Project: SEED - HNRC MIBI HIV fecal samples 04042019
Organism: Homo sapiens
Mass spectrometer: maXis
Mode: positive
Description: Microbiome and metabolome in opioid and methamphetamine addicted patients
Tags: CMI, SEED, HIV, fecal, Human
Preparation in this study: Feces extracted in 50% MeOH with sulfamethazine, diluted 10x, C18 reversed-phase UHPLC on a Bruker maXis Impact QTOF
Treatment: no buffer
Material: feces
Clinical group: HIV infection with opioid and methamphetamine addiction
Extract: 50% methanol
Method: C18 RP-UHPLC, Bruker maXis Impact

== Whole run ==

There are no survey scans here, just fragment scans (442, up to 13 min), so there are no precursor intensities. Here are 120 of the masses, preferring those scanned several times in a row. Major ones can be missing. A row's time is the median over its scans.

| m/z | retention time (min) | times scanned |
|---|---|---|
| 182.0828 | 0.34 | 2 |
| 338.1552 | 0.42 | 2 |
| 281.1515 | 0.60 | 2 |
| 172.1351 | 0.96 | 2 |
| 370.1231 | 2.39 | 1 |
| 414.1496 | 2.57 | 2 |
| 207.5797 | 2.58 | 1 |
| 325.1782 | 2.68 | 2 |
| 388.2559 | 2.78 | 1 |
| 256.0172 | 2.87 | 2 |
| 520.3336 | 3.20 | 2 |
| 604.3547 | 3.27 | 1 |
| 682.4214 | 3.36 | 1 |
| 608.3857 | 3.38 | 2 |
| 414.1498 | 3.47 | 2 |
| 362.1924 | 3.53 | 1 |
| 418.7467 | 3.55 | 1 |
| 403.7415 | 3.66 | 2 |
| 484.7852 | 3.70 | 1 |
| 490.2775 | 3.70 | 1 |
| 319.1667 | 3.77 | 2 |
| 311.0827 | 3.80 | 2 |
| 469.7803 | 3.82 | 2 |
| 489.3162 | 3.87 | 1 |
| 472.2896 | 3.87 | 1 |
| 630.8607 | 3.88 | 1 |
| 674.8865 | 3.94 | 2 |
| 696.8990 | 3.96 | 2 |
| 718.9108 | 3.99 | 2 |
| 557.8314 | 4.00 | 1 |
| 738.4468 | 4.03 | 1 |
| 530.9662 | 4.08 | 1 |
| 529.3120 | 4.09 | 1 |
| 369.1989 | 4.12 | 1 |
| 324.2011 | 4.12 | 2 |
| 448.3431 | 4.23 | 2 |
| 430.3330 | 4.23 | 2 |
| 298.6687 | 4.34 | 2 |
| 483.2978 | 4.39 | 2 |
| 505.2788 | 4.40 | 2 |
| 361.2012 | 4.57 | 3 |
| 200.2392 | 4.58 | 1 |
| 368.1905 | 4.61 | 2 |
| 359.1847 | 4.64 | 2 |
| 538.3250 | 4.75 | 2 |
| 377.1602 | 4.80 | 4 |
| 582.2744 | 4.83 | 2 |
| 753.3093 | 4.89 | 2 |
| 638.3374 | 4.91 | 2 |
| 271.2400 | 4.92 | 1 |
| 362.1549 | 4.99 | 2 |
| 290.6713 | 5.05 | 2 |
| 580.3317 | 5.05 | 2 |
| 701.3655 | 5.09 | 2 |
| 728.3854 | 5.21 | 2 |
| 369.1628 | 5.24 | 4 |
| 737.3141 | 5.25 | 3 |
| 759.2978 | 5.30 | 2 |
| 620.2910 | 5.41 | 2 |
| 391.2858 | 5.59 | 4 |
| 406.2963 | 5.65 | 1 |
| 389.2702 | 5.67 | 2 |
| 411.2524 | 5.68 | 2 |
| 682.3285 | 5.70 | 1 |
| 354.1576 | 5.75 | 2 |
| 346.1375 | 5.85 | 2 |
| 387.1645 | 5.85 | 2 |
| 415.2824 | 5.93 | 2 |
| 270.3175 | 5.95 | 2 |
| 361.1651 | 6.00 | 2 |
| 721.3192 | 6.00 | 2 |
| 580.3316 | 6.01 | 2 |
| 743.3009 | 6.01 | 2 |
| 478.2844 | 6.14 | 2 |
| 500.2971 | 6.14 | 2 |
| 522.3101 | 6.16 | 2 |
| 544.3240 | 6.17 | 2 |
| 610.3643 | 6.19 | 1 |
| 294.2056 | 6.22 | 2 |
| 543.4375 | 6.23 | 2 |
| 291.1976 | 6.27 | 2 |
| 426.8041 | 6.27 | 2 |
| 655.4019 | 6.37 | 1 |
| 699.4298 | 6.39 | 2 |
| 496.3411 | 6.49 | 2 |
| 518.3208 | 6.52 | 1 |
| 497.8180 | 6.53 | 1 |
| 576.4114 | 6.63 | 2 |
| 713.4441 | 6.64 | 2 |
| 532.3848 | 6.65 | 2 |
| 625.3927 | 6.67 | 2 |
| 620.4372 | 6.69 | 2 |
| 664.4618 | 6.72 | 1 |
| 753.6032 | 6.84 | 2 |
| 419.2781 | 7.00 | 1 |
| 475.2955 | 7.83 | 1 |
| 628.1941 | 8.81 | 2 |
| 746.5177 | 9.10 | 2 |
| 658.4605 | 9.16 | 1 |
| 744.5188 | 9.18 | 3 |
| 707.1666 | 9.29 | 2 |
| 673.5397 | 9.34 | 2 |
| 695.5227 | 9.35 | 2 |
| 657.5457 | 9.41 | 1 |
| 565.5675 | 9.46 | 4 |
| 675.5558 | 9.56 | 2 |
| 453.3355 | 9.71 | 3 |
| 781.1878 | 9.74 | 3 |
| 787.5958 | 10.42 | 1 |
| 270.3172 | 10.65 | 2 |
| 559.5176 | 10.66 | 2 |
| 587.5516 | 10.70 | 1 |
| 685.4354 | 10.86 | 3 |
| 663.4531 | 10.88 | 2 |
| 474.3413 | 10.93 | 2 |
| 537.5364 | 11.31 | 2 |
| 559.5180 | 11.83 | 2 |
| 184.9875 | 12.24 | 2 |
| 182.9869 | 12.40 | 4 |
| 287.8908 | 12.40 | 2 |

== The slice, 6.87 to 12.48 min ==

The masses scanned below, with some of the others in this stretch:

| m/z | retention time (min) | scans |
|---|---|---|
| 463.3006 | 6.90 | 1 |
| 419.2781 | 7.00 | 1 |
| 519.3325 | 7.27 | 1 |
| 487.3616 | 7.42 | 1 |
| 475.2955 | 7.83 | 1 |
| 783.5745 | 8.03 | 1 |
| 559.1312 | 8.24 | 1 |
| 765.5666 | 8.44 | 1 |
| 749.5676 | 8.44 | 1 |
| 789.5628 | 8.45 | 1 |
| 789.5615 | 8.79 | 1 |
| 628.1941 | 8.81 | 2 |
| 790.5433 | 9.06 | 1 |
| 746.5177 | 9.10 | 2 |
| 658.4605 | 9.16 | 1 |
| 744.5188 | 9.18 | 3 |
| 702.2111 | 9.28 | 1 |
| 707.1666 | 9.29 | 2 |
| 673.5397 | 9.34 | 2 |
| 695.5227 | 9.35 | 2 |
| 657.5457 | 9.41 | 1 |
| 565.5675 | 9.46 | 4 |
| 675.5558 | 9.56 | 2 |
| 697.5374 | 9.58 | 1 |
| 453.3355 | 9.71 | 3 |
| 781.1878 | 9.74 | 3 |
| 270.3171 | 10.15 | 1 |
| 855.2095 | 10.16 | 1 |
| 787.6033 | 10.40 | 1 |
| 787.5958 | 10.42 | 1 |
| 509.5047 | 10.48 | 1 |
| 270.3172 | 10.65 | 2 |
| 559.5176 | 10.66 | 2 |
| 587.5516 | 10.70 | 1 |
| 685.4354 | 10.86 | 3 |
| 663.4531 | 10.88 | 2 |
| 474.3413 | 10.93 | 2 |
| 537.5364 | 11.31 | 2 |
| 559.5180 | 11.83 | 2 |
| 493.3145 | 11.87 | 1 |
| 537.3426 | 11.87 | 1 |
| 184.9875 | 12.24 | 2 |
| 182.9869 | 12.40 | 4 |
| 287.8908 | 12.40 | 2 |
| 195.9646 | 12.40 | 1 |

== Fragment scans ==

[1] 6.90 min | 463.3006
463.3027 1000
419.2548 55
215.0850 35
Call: Best ion formula, uncertain: C25H44NaO6+. A better scan would help confirm this.

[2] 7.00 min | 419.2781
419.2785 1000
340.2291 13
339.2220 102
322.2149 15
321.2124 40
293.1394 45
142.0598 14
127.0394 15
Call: Best ion formula, uncertain: C23H40NaO5+. A better scan would help confirm this.
Peaks:
419.2785: C23H40NaO5+ precursor
339.2220: C19H31O5+ (C4H9Na lost)
321.2124: C19H29O4+
293.1394: C14H22NaO5+

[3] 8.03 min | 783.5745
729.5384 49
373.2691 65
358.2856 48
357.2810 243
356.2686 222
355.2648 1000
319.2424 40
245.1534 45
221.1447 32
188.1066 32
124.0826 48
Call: [M+H]+ of C48H78O8; a weak lead is CC(CCC(=O)O)C1CCC2C3C(O)CC4CC(OC(=O)CCC(C)C5CCC6C7C(O)CC8CC(O)CCC8(C)C7CC(O)C56C)CCC4(C)C3CCC12C or something close to it.
Peaks:
729.5384: C44H73O8+ (C4H6 lost)
357.2810: C24H37O2+
355.2648: C24H35O2+
245.1534: C16H21O2+
Structure candidates for C48H78O8 [M+H]+, most likely first:
40% CC(CCC(=O)O)C1CCC2C3C(O)CC4CC(OC(=O)CCC(C)C5CCC6C7C(O)CC8CC(O)CCC8(C)C7CC(O)C56C)CCC4(C)C3CCC12C
12% CC(CCC(=O)OC1CCC2(C)C(C1)CC(O)C1C2CC(O)C2(C)C(C(C)CCC(=O)O)CCC12)C1CCC2C3CCC4CC(O)CCC4(C)C3CC(O)C12C
7% CC(CCC(=O)OC1CCC2(C)C(C1)CC(O)C1C2CC(O)C2(C)C(C(C)CCC(=O)O)CCC12)C1CCC2C3C(O)CC4CC(O)CCC4(C)C3CCC12C
41% none of these

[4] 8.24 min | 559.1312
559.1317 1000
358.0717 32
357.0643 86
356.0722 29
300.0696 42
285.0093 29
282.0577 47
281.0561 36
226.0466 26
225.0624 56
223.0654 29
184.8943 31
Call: Reads as siloxane background ion. A better scan would help confirm this.

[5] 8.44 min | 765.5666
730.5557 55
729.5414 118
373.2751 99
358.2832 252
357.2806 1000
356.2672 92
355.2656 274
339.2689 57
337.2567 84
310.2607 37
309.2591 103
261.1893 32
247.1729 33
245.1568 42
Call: Likely formula C48H76O7 ([M+H]+, ion C48H77O7+).
Peaks:
373.2751: C24H37O3+
357.2806: C24H37O2+
355.2656: C24H35O2+
339.2689: C24H35O+
337.2567: C24H33O+
309.2591: C23H33+
245.1568: C16H21O2+
Structure candidates for C48H76O7 [M+H]+, most likely first:
15% CC(CCC(=O)OC1CCC2(C)C(CCC3C2CC(O)C2(C)C(C(C)CCC(=O)O)CCC32)C1)C1CCC2C3CCC4CC(O)CCC4(C)C3CC(=O)C12C
8% CC(CCC(=O)OC1CCC2(C)C(C1)CC(O)C1C2CCC2(C)C(C(C)CCC(=O)O)CCC12)C1CCC2C3C(=O)CC4CC(O)CCC4(C)C3CCC12C
77% none of these

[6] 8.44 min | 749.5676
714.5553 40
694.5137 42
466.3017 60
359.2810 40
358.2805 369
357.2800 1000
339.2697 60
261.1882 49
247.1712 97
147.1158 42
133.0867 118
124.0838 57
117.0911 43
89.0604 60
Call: Best ion formula, uncertain: C48H77O6+.
Peaks:
357.2800: C24H37O2+
339.2697: C24H35O+
261.1882: C17H25O2+
247.1712: C16H23O2+
117.0911: C6H13O2+

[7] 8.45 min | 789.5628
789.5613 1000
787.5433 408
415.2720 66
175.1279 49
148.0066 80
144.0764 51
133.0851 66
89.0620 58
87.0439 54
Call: By mass alone: 144.0764 C5H10N3O2+, 89.0620 C4H9O2+, 87.0439 C4H7O2+.

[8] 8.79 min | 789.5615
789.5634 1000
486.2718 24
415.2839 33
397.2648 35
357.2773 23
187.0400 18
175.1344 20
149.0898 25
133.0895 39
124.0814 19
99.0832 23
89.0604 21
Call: Best ion formula, uncertain: C48H78NaO7+. A better scan would help confirm this.
Peaks:
789.5634: C48H78NaO7+ precursor
397.2648: C22H37O6+
357.2773: C22H38NaO2+
175.1344: C9H19O3+
99.0832: C6H11O+

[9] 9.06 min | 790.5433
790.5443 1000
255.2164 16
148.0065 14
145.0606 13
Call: Best ion formula, uncertain: C45H77NO8P+. A better scan would help confirm this.

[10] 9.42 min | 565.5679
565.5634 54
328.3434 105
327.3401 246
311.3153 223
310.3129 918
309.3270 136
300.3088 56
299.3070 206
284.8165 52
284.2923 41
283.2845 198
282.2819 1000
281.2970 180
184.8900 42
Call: [M+H]+ of C36H72N2O2; probably N-[2-(hexadecanoylamino)ethyl]octadecanamide, CCCCCCCCCCCCCCCCCC(=O)NCCNC(=O)CCCCCCCCCCCCCCC or a near isomer.
Peaks:
327.3401: C20H43N2O+
310.3129: C20H40NO+
309.3270: C20H41N2+
299.3070: C18H39N2O+
282.2819: C18H36NO+
281.2970: C18H37N2+

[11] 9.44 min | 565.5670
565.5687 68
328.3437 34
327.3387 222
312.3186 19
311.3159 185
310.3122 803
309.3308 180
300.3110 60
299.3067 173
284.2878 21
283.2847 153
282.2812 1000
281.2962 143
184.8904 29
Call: [M+H]+ of C36H72N2O2; probably N-[2-(hexadecanoylamino)ethyl]octadecanamide, CCCCCCCCCCCCCCCCCC(=O)NCCNC(=O)CCCCCCCCCCCCCCC or a near isomer.
Peaks:
565.5687: C36H73N2O2+ precursor
327.3387: C20H43N2O+
310.3122: C20H40NO+
309.3308: C20H41N2+
299.3067: C18H39N2O+
282.2812: C18H36NO+
281.2962: C18H37N2+

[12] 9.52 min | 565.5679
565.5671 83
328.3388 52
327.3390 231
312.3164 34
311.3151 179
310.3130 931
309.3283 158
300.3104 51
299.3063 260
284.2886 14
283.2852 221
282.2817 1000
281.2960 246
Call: [M+H]+ of C36H72N2O2; probably N-[2-(hexadecanoylamino)ethyl]octadecanamide, CCCCCCCCCCCCCCCCCC(=O)NCCNC(=O)CCCCCCCCCCCCCCC or a near isomer. Class: Fatty Acyls.
Peaks:
565.5671: C36H73N2O2+ precursor
327.3390: C20H43N2O+
310.3130: C20H40NO+
309.3283: C20H41N2+
299.3063: C18H39N2O+
282.2817: C18H36NO+
281.2960: C18H37N2+

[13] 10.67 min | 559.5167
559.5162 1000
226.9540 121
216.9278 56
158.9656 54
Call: Reads as inorganic or metal-containing ion.

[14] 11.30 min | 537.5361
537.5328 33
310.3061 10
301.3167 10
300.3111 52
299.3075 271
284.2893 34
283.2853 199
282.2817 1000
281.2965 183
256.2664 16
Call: [M+H]+ of C34H68N2O2; a weak lead is N-[2-(hexadecanoylamino)ethyl]hexadecanamide, CCCCCCCCCCCCCCCC(=O)NCCNC(=O)CCCCCCCCCCCCCCC or something close to it.
Peaks:
299.3075: C18H39N2O+
282.2817: C18H36NO+
281.2965: C18H37N2+

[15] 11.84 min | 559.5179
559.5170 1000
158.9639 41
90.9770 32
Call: Reads as inorganic or metal-containing ion. A better scan would help confirm this.

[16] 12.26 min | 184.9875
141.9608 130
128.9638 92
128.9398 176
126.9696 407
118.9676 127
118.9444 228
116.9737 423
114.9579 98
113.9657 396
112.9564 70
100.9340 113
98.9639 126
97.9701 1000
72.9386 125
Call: Reads as inorganic or metal-containing ion.

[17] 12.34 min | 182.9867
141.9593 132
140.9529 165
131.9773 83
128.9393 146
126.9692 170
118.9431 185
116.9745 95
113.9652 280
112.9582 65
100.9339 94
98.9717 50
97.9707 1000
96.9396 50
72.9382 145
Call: Reads as inorganic or metal-containing ion.

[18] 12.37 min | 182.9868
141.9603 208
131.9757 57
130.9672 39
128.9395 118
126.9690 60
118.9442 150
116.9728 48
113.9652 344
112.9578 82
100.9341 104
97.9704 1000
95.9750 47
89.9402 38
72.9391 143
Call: Reads as inorganic or metal-containing ion.

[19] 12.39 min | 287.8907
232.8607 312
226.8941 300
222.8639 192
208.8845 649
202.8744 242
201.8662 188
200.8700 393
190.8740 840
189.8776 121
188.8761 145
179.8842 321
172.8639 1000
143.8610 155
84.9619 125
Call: Reads as inorganic or metal-containing ion.

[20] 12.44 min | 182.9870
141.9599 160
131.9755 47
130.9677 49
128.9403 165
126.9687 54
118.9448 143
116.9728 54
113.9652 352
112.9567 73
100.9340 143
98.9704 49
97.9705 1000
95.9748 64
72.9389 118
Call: Reads as inorganic or metal-containing ion.

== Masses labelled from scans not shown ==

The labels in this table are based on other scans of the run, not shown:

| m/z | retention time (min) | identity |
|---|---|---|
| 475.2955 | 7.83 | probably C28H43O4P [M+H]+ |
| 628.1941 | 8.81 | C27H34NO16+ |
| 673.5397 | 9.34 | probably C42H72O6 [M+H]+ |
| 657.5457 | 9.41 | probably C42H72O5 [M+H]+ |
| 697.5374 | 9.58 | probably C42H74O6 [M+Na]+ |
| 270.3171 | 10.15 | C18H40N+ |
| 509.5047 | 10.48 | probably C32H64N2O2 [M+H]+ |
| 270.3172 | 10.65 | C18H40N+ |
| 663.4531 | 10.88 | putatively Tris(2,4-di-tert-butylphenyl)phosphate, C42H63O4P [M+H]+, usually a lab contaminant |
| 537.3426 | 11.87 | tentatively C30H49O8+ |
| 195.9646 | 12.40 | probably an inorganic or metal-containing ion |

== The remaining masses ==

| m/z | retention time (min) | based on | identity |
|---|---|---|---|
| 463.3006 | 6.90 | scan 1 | tentatively C25H44NaO6+ |
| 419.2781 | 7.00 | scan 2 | tentatively C23H40NaO5+ |
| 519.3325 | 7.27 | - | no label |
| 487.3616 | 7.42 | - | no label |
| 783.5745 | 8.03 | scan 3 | tentatively CC(CCC(=O)O)C1CCC2C3C(O)CC4CC(OC(=O)CCC(C)C5CCC6C7C(O)CC8CC(O)CCC8(C)C7CC(O)C56C)CCC4(C)C3CCC12C or an isomer, C48H78O8 [M+H]+ |
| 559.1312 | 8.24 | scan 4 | probably a siloxane background ion |
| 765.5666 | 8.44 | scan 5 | probably C48H76O7 [M+H]+ |
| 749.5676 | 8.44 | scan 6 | tentatively C48H77O6+ |
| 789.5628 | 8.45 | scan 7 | no label |
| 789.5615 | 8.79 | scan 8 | tentatively C48H78NaO7+ |
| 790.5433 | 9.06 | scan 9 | tentatively C45H77NO8P+ |
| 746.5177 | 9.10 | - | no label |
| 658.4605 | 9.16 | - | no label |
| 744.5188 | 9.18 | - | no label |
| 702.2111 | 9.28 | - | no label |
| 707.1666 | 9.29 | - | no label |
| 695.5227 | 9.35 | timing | probably [M+Na]+ of the molecule that gives 673.5397 (C42H72O6) |
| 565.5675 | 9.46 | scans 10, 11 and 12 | likely N-[2-(hexadecanoylamino)ethyl]octadecanamide or an isomer, C36H72N2O2 [M+H]+, usually a lab contaminant |
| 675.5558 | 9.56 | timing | probably [M+H]+ of the molecule that gives 697.5374 (C42H74O6) |
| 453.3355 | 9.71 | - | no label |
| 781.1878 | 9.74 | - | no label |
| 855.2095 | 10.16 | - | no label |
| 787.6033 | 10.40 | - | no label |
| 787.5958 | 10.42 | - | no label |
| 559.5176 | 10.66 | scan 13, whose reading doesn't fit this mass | no label |
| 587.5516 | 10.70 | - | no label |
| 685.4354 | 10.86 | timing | probably [M+Na]+ of the molecule that gives 663.4531 (putatively Tris(2,4-di-tert-butylphenyl)phosphate), usually a lab contaminant |
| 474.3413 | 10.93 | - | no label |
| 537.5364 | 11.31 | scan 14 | tentatively N-[2-(hexadecanoylamino)ethyl]hexadecanamide or an isomer, C34H68N2O2 [M+H]+, usually a lab contaminant |
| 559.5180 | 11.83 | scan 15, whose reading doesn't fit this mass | no label |
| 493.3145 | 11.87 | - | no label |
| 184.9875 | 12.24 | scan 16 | probably an inorganic or metal-containing ion |
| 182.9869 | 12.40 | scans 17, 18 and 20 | probably an inorganic or metal-containing ion |
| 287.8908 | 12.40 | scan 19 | probably an inorganic or metal-containing ion |

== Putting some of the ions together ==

- At 9.34 min, 2 masses probably come from one molecule, C42H72O6: 673.5397 [M+H]+ and 695.5227 [M+Na]+.
- At 9.58 min, 2 masses probably come from one molecule, C42H74O6: 697.5374 [M+Na]+ and 675.5558 [M+H]+.
- At 10.88 min, 2 masses probably come from one molecule, putatively Tris(2,4-di-tert-butylphenyl)phosphate (C42H63O4P), usually a lab contaminant: 663.4531 [M+H]+ and 685.4354 [M+Na]+.